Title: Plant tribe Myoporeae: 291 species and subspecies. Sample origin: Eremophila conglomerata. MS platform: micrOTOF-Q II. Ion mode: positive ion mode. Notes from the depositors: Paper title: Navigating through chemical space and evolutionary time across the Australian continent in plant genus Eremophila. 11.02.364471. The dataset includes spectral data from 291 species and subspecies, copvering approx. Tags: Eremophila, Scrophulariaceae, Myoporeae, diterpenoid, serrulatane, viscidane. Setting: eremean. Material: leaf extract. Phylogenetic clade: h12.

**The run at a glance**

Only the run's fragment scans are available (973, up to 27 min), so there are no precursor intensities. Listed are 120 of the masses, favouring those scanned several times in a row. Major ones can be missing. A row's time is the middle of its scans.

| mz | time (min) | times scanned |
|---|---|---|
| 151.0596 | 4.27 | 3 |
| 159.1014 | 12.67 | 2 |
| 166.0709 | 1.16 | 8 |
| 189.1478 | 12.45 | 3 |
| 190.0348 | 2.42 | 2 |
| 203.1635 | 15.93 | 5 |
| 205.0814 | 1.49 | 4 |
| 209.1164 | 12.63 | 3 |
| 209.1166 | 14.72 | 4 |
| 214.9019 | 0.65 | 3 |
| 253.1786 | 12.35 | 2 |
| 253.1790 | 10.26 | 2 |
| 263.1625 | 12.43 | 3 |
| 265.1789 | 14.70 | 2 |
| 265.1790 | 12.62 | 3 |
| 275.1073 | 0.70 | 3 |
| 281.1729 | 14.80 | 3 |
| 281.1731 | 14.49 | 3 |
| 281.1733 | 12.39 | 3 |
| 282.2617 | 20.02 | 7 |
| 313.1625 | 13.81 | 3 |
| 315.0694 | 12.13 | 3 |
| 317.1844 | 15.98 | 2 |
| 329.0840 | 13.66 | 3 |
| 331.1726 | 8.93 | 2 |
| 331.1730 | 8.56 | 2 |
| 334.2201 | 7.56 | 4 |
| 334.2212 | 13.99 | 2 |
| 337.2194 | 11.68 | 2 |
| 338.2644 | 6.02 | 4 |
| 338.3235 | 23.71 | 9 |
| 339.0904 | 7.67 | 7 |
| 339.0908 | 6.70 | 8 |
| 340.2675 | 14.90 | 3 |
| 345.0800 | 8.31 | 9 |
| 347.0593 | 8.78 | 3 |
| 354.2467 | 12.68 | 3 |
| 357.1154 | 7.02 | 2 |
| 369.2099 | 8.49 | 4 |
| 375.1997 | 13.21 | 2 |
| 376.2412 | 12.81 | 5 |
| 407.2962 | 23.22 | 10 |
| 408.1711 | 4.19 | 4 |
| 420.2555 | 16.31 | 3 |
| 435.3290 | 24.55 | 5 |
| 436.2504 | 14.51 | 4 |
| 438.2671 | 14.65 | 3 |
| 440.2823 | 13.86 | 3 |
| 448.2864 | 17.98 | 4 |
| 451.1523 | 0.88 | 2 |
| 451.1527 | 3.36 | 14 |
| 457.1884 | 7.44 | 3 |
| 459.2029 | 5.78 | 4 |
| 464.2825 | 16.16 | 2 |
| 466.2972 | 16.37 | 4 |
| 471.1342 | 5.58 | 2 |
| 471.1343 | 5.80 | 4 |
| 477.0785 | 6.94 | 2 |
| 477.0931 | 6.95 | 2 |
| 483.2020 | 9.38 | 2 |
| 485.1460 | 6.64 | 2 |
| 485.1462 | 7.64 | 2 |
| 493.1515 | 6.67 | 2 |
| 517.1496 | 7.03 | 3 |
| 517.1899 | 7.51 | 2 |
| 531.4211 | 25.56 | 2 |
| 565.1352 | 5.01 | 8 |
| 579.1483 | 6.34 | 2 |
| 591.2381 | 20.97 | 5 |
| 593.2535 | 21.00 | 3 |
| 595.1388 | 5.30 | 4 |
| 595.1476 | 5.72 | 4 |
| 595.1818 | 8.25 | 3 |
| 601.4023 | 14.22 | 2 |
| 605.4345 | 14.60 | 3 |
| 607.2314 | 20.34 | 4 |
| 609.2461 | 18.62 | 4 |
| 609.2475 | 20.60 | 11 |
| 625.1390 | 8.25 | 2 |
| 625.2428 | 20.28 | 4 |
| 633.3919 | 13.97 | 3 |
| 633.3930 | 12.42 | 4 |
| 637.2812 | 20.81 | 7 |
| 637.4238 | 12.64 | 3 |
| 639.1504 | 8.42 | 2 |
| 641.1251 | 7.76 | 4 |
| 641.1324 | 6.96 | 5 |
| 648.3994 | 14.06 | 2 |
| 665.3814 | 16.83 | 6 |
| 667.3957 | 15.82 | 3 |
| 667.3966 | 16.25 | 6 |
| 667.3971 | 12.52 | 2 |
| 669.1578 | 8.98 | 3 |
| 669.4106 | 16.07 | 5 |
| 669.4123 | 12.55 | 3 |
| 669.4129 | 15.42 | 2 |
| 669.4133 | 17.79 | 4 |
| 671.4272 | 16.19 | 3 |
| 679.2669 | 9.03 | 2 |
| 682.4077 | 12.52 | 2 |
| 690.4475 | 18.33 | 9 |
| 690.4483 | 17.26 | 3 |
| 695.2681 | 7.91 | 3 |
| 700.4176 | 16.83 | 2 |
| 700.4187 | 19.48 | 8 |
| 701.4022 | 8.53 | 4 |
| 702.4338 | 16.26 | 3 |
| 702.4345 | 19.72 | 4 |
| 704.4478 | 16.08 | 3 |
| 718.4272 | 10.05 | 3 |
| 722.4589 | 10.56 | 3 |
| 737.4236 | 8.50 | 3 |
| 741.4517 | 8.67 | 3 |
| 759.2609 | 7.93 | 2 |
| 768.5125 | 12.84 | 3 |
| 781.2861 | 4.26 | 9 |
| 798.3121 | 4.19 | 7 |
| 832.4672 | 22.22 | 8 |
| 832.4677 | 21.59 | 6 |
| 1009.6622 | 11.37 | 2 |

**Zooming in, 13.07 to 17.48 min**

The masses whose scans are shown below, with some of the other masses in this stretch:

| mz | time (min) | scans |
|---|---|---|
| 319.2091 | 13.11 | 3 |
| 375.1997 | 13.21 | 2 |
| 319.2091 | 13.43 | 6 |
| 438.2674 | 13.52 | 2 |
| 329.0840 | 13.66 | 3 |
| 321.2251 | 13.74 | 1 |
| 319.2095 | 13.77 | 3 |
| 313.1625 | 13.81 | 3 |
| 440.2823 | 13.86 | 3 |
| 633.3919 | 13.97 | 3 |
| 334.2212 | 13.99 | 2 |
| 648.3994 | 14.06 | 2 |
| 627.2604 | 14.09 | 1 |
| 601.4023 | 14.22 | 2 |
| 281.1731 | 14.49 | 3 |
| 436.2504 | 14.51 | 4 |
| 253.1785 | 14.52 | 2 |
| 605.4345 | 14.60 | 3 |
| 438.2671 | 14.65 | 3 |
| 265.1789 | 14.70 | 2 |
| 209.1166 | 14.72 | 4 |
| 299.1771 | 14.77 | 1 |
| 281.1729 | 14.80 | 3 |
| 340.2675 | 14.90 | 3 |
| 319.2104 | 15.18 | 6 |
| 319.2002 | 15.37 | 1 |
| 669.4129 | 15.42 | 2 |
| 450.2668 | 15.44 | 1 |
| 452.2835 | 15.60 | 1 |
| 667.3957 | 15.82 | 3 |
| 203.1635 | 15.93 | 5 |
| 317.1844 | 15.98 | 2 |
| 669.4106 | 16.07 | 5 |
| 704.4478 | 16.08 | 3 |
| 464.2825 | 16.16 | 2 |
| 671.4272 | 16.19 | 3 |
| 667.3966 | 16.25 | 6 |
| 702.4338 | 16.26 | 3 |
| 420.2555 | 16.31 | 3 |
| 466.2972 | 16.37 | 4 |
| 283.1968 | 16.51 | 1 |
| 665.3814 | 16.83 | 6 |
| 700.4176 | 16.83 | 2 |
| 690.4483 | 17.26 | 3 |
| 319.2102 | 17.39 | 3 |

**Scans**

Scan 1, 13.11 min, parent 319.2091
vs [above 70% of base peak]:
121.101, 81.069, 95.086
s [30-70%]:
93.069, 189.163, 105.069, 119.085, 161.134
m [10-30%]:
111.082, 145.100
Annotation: Best ion formula, uncertain: C16H31O6+. This spectrum alone may not be enough to confirm it.
Fragment ions:
  81.069 C6H9+
  93.069 C7H9+
  95.086 C7H11+
  105.069 C8H9+
  111.082 C7H11O+
  119.085 C9H11+
  121.101 C9H13+
  145.100 C11H13+
  161.134 C12H17+
  189.163 C14H21+

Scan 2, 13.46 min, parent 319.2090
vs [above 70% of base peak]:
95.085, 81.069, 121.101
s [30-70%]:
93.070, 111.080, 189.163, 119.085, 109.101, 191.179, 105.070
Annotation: Best ion formula, uncertain: C16H31O6+. This spectrum alone may not be enough to confirm it.
Fragment ions:
  81.069 C6H9+
  93.070 C7H9+
  95.085 C7H11+
  105.070 C8H9+
  109.101 C8H13+
  111.080 C7H11O+
  119.085 C9H11+
  121.101 C9H13+
  189.163 C14H21+
  191.179 C14H23+

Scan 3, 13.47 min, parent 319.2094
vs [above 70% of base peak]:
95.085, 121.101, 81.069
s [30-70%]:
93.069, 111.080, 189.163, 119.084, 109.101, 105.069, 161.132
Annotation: Best ion formula, uncertain: C16H31O6+. This spectrum alone may not be enough to confirm it.
Fragment ions:
  81.069 C6H9+
  93.069 C7H9+
  95.085 C7H11+
  105.069 C8H9+
  109.101 C8H13+
  111.080 C7H11O+
  119.084 C9H11+
  121.101 C9H13+
  161.132 C12H17+
  189.163 C14H21+

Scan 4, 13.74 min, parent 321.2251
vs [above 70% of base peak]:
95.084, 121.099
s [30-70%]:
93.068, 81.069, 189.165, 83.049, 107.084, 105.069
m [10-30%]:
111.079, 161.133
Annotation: Best ion formula, uncertain: C16H33O6+. This spectrum alone may not be enough to confirm it.
Fragment ions:
  81.069 C6H9+
  83.049 C5H7O+
  93.068 C7H9+
  95.084 C7H11+
  105.069 C8H9+
  107.084 C8H11+
  111.079 C7H11O+
  121.099 C9H13+
  161.133 C12H17+
  189.165 C14H21+

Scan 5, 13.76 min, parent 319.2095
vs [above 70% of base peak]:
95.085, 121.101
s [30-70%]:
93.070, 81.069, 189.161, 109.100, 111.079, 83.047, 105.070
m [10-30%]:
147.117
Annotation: Best ion formula, uncertain: C16H31O6+. This spectrum alone may not be enough to confirm it.
Fragment ions:
  81.069 C6H9+
  83.047 C5H7O+
  93.070 C7H9+
  95.085 C7H11+
  105.070 C8H9+
  109.100 C8H13+
  111.079 C7H11O+
  121.101 C9H13+
  147.117 C11H15+

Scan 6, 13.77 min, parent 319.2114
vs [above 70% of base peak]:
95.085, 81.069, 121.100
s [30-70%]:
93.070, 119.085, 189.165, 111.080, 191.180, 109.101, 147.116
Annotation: Best ion formula, uncertain: C16H31O6+. This spectrum alone may not be enough to confirm it.
Fragment ions:
  81.069 C6H9+
  93.070 C7H9+
  95.085 C7H11+
  109.101 C8H13+
  111.080 C7H11O+
  119.085 C9H11+
  121.100 C9H13+
  147.116 C11H15+
  189.165 C14H21+
  191.180 C14H23+

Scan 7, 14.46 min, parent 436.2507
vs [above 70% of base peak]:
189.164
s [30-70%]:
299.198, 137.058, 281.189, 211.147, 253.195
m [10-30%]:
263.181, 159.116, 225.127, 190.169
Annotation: Best ion formula, uncertain: C27H34NO4+.
Fragment ions:
  137.058 C8H9O2+
  159.116 C12H15+
  189.164 C14H21+
  211.147 C16H19+
  225.127 C16H17O+
  253.195 C19H25+
  263.181 C20H23+
  281.189 C20H25O+
  299.198 C20H27O2+

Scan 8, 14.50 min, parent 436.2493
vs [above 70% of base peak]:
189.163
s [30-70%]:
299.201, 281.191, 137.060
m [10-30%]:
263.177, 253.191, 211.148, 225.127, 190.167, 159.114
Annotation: Best ion formula, uncertain: C27H34NO4+.
Fragment ions:
  137.060 C8H9O2+
  189.163 C14H21+
  211.148 C16H19+
  225.127 C16H17O+
  263.177 C20H23+
  281.191 C20H25O+
  299.201 C20H27O2+

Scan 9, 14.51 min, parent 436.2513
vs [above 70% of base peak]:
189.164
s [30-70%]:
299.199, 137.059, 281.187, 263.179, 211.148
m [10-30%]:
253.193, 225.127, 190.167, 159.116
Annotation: Best ion formula, uncertain: C27H34NO4+.
Fragment ions:
  137.059 C8H9O2+
  159.116 C12H15+
  189.164 C14H21+
  211.148 C16H19+
  225.127 C16H17O+
  253.193 C19H25+
  263.179 C20H23+
  281.187 C20H25O+
  299.199 C20H27O2+

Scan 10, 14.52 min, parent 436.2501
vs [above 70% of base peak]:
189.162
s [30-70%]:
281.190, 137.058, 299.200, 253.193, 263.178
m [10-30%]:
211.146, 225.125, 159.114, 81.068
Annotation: Best ion formula, uncertain: C27H34NO4+.
Fragment ions:
  81.068 C6H9+
  137.058 C8H9O2+
  189.162 C14H21+
  211.146 C16H19+
  225.125 C16H17O+
  253.193 C19H25+
  263.178 C20H23+
  281.190 C20H25O+
  299.200 C20H27O2+

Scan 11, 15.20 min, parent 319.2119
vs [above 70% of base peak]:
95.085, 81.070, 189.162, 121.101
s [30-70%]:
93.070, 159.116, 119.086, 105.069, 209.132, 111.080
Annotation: Best ion formula, uncertain: C16H31O6+. This spectrum alone may not be enough to confirm it.
Fragment ions:
  81.070 C6H9+
  93.070 C7H9+
  95.085 C7H11+
  105.069 C8H9+
  111.080 C7H11O+
  119.086 C9H11+
  121.101 C9H13+
  159.116 C12H15+
  189.162 C14H21+

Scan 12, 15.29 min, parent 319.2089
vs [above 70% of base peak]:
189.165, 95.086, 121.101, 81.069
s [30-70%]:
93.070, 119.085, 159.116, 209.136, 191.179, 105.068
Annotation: Best ion formula, uncertain: C16H31O6+. This spectrum alone may not be enough to confirm it.
Fragment ions:
  81.069 C6H9+
  93.070 C7H9+
  95.086 C7H11+
  105.068 C8H9+
  119.085 C9H11+
  121.101 C9H13+
  159.116 C12H15+
  189.165 C14H21+
  191.179 C14H23+

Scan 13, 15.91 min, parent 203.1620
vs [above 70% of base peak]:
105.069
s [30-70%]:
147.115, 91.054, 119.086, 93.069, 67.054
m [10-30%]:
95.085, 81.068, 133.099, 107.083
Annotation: Ion formula C11H23O3+; adduct and structure open.
Fragment ions:
  67.054 C5H7+
  91.054 C7H7+
  93.069 C7H9+
  95.085 C7H11+
  105.069 C8H9+
  119.086 C9H11+

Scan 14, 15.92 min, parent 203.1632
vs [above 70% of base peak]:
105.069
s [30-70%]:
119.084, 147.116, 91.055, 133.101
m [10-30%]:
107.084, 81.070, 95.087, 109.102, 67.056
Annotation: Ion formula C11H23O3+; adduct and structure open.
Fragment ions:
  67.056 C5H7+
  81.070 C6H9+
  91.055 C7H7+
  95.087 C7H11+
  105.069 C8H9+
  107.084 C8H11+
  109.102 C8H13+
  119.084 C9H11+
  133.101 C10H13+

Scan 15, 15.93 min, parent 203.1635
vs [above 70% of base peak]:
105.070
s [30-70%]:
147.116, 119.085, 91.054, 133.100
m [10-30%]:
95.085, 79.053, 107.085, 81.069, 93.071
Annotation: Ion formula C11H23O3+; adduct and structure open.
Fragment ions:
  79.053 C6H7+
  81.069 C6H9+
  91.054 C7H7+
  93.071 C7H9+
  95.085 C7H11+
  105.070 C8H9+
  107.085 C8H11+
  119.085 C9H11+
  133.100 C10H13+

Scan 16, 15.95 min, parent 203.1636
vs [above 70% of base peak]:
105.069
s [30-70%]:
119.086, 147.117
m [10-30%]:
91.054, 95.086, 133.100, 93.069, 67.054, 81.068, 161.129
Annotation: Ion formula C11H23O3+; adduct and structure open.
Fragment ions:
  67.054 C5H7+
  81.068 C6H9+
  91.054 C7H7+
  93.069 C7H9+
  95.086 C7H11+
  105.069 C8H9+
  119.086 C9H11+
  133.100 C10H13+

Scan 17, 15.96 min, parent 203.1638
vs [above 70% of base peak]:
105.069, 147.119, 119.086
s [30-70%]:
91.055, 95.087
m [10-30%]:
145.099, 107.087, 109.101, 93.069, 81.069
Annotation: Ion formula C11H23O3+; adduct and structure open.
Fragment ions:
  81.069 C6H9+
  91.055 C7H7+
  93.069 C7H9+
  95.087 C7H11+
  105.069 C8H9+
  107.087 C8H11+
  109.101 C8H13+
  119.086 C9H11+

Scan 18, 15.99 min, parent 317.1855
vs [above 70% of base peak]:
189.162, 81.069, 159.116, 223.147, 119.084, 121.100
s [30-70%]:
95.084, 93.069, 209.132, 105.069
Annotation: Probably not a sample metabolite as such: calcium adduct ion, CaC14H31NO4+. This scan alone may not settle the call.

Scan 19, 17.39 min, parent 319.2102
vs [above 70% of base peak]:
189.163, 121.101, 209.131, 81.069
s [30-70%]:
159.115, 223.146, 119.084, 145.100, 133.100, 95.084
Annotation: Best ion formula, uncertain: C16H31O6+. This spectrum alone may not be enough to confirm it.
Fragment ions:
  81.069 C6H9+
  95.084 C7H11+
  119.084 C9H11+
  121.101 C9H13+
  133.100 C10H13+
  145.100 C11H13+
  159.115 C12H15+
  189.163 C14H21+

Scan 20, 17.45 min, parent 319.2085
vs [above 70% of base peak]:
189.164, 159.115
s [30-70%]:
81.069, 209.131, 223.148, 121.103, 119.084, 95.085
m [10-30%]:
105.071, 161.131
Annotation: Best ion formula, uncertain: C16H31O6+. This spectrum alone may not be enough to confirm it.
Fragment ions:
  81.069 C6H9+
  95.085 C7H11+
  105.071 C8H9+
  119.084 C9H11+
  121.103 C9H13+
  159.115 C12H15+
  161.131 C12H17+
  189.164 C14H21+

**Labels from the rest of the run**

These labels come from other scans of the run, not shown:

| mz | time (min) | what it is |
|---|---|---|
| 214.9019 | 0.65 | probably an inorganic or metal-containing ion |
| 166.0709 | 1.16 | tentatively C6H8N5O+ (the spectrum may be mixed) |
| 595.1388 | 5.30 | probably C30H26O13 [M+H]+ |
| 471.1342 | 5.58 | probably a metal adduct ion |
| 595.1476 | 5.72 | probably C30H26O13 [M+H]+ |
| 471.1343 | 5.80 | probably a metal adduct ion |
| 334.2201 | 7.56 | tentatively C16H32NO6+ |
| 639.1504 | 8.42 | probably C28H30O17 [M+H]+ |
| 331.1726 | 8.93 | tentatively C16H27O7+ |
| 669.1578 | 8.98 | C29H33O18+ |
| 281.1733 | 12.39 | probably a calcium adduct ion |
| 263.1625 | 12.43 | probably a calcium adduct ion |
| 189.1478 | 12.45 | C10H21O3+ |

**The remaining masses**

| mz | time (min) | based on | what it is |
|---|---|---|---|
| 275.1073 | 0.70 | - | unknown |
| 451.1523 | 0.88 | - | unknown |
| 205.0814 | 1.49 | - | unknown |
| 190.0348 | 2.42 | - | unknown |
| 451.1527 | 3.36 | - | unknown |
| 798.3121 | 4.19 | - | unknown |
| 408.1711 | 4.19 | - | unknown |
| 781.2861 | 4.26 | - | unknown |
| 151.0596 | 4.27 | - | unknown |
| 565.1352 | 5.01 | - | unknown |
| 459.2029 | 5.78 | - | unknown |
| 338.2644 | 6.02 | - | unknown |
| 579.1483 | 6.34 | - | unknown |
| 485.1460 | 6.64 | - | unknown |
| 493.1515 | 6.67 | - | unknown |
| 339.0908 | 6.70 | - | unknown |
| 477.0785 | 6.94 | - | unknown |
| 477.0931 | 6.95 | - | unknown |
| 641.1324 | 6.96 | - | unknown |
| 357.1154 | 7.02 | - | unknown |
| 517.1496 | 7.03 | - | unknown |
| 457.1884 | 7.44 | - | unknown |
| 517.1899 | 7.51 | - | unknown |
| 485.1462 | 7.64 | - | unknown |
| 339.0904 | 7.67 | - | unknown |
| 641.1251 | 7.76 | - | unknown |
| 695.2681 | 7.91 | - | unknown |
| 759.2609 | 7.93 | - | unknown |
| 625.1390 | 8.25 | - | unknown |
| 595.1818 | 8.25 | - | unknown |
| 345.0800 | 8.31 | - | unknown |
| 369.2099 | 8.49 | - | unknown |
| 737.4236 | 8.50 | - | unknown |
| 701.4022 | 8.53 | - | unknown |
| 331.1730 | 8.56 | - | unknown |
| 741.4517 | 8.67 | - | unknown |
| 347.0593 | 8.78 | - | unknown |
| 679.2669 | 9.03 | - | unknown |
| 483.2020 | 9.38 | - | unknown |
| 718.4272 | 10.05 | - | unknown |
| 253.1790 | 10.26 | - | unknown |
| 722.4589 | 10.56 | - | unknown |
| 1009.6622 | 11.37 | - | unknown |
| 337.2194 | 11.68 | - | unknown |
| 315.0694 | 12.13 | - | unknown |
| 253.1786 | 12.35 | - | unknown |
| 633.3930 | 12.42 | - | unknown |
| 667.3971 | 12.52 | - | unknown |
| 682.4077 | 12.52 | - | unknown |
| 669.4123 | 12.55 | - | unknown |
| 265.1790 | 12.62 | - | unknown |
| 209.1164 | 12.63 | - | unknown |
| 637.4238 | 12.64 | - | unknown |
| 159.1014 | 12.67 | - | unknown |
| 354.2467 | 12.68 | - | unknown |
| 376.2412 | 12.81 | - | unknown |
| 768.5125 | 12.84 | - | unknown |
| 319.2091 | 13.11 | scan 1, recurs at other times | tentatively C16H31O6+ (perhaps background, or a peak's tail) |
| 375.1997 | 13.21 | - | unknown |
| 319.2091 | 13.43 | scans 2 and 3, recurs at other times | tentatively C16H31O6+ (perhaps background, or a peak's tail) |
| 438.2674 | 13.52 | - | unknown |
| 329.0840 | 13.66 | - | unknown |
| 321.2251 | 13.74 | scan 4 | tentatively C16H33O6+ |
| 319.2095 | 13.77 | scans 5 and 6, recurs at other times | tentatively C16H31O6+ (perhaps background, or a peak's tail) |
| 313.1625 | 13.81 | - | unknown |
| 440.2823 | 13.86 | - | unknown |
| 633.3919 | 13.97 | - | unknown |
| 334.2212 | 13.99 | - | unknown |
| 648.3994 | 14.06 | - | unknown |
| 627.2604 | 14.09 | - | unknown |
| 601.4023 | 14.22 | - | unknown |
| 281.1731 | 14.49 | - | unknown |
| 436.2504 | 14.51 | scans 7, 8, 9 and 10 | tentatively C27H34NO4+ |
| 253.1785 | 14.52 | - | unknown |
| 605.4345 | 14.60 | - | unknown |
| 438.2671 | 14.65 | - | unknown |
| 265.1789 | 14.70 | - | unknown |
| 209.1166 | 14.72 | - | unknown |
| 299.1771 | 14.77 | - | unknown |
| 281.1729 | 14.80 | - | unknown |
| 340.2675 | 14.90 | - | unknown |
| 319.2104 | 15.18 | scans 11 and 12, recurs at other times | tentatively C16H31O6+ (perhaps background, or a peak's tail) |
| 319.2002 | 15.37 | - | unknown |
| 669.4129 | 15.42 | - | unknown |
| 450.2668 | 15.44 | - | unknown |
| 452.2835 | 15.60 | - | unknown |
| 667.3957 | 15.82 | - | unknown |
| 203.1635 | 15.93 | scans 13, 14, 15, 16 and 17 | C11H23O3+ |
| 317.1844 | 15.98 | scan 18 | probably a calcium adduct ion |
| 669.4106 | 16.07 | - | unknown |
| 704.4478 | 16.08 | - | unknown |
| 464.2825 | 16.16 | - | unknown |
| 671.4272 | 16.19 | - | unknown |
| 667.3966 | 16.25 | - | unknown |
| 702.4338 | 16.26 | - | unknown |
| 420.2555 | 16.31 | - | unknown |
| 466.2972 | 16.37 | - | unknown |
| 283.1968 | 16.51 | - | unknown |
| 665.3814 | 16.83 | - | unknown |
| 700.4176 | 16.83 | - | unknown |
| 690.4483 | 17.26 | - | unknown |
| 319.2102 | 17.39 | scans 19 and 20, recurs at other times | tentatively C16H31O6+ (perhaps background, or a peak's tail) |
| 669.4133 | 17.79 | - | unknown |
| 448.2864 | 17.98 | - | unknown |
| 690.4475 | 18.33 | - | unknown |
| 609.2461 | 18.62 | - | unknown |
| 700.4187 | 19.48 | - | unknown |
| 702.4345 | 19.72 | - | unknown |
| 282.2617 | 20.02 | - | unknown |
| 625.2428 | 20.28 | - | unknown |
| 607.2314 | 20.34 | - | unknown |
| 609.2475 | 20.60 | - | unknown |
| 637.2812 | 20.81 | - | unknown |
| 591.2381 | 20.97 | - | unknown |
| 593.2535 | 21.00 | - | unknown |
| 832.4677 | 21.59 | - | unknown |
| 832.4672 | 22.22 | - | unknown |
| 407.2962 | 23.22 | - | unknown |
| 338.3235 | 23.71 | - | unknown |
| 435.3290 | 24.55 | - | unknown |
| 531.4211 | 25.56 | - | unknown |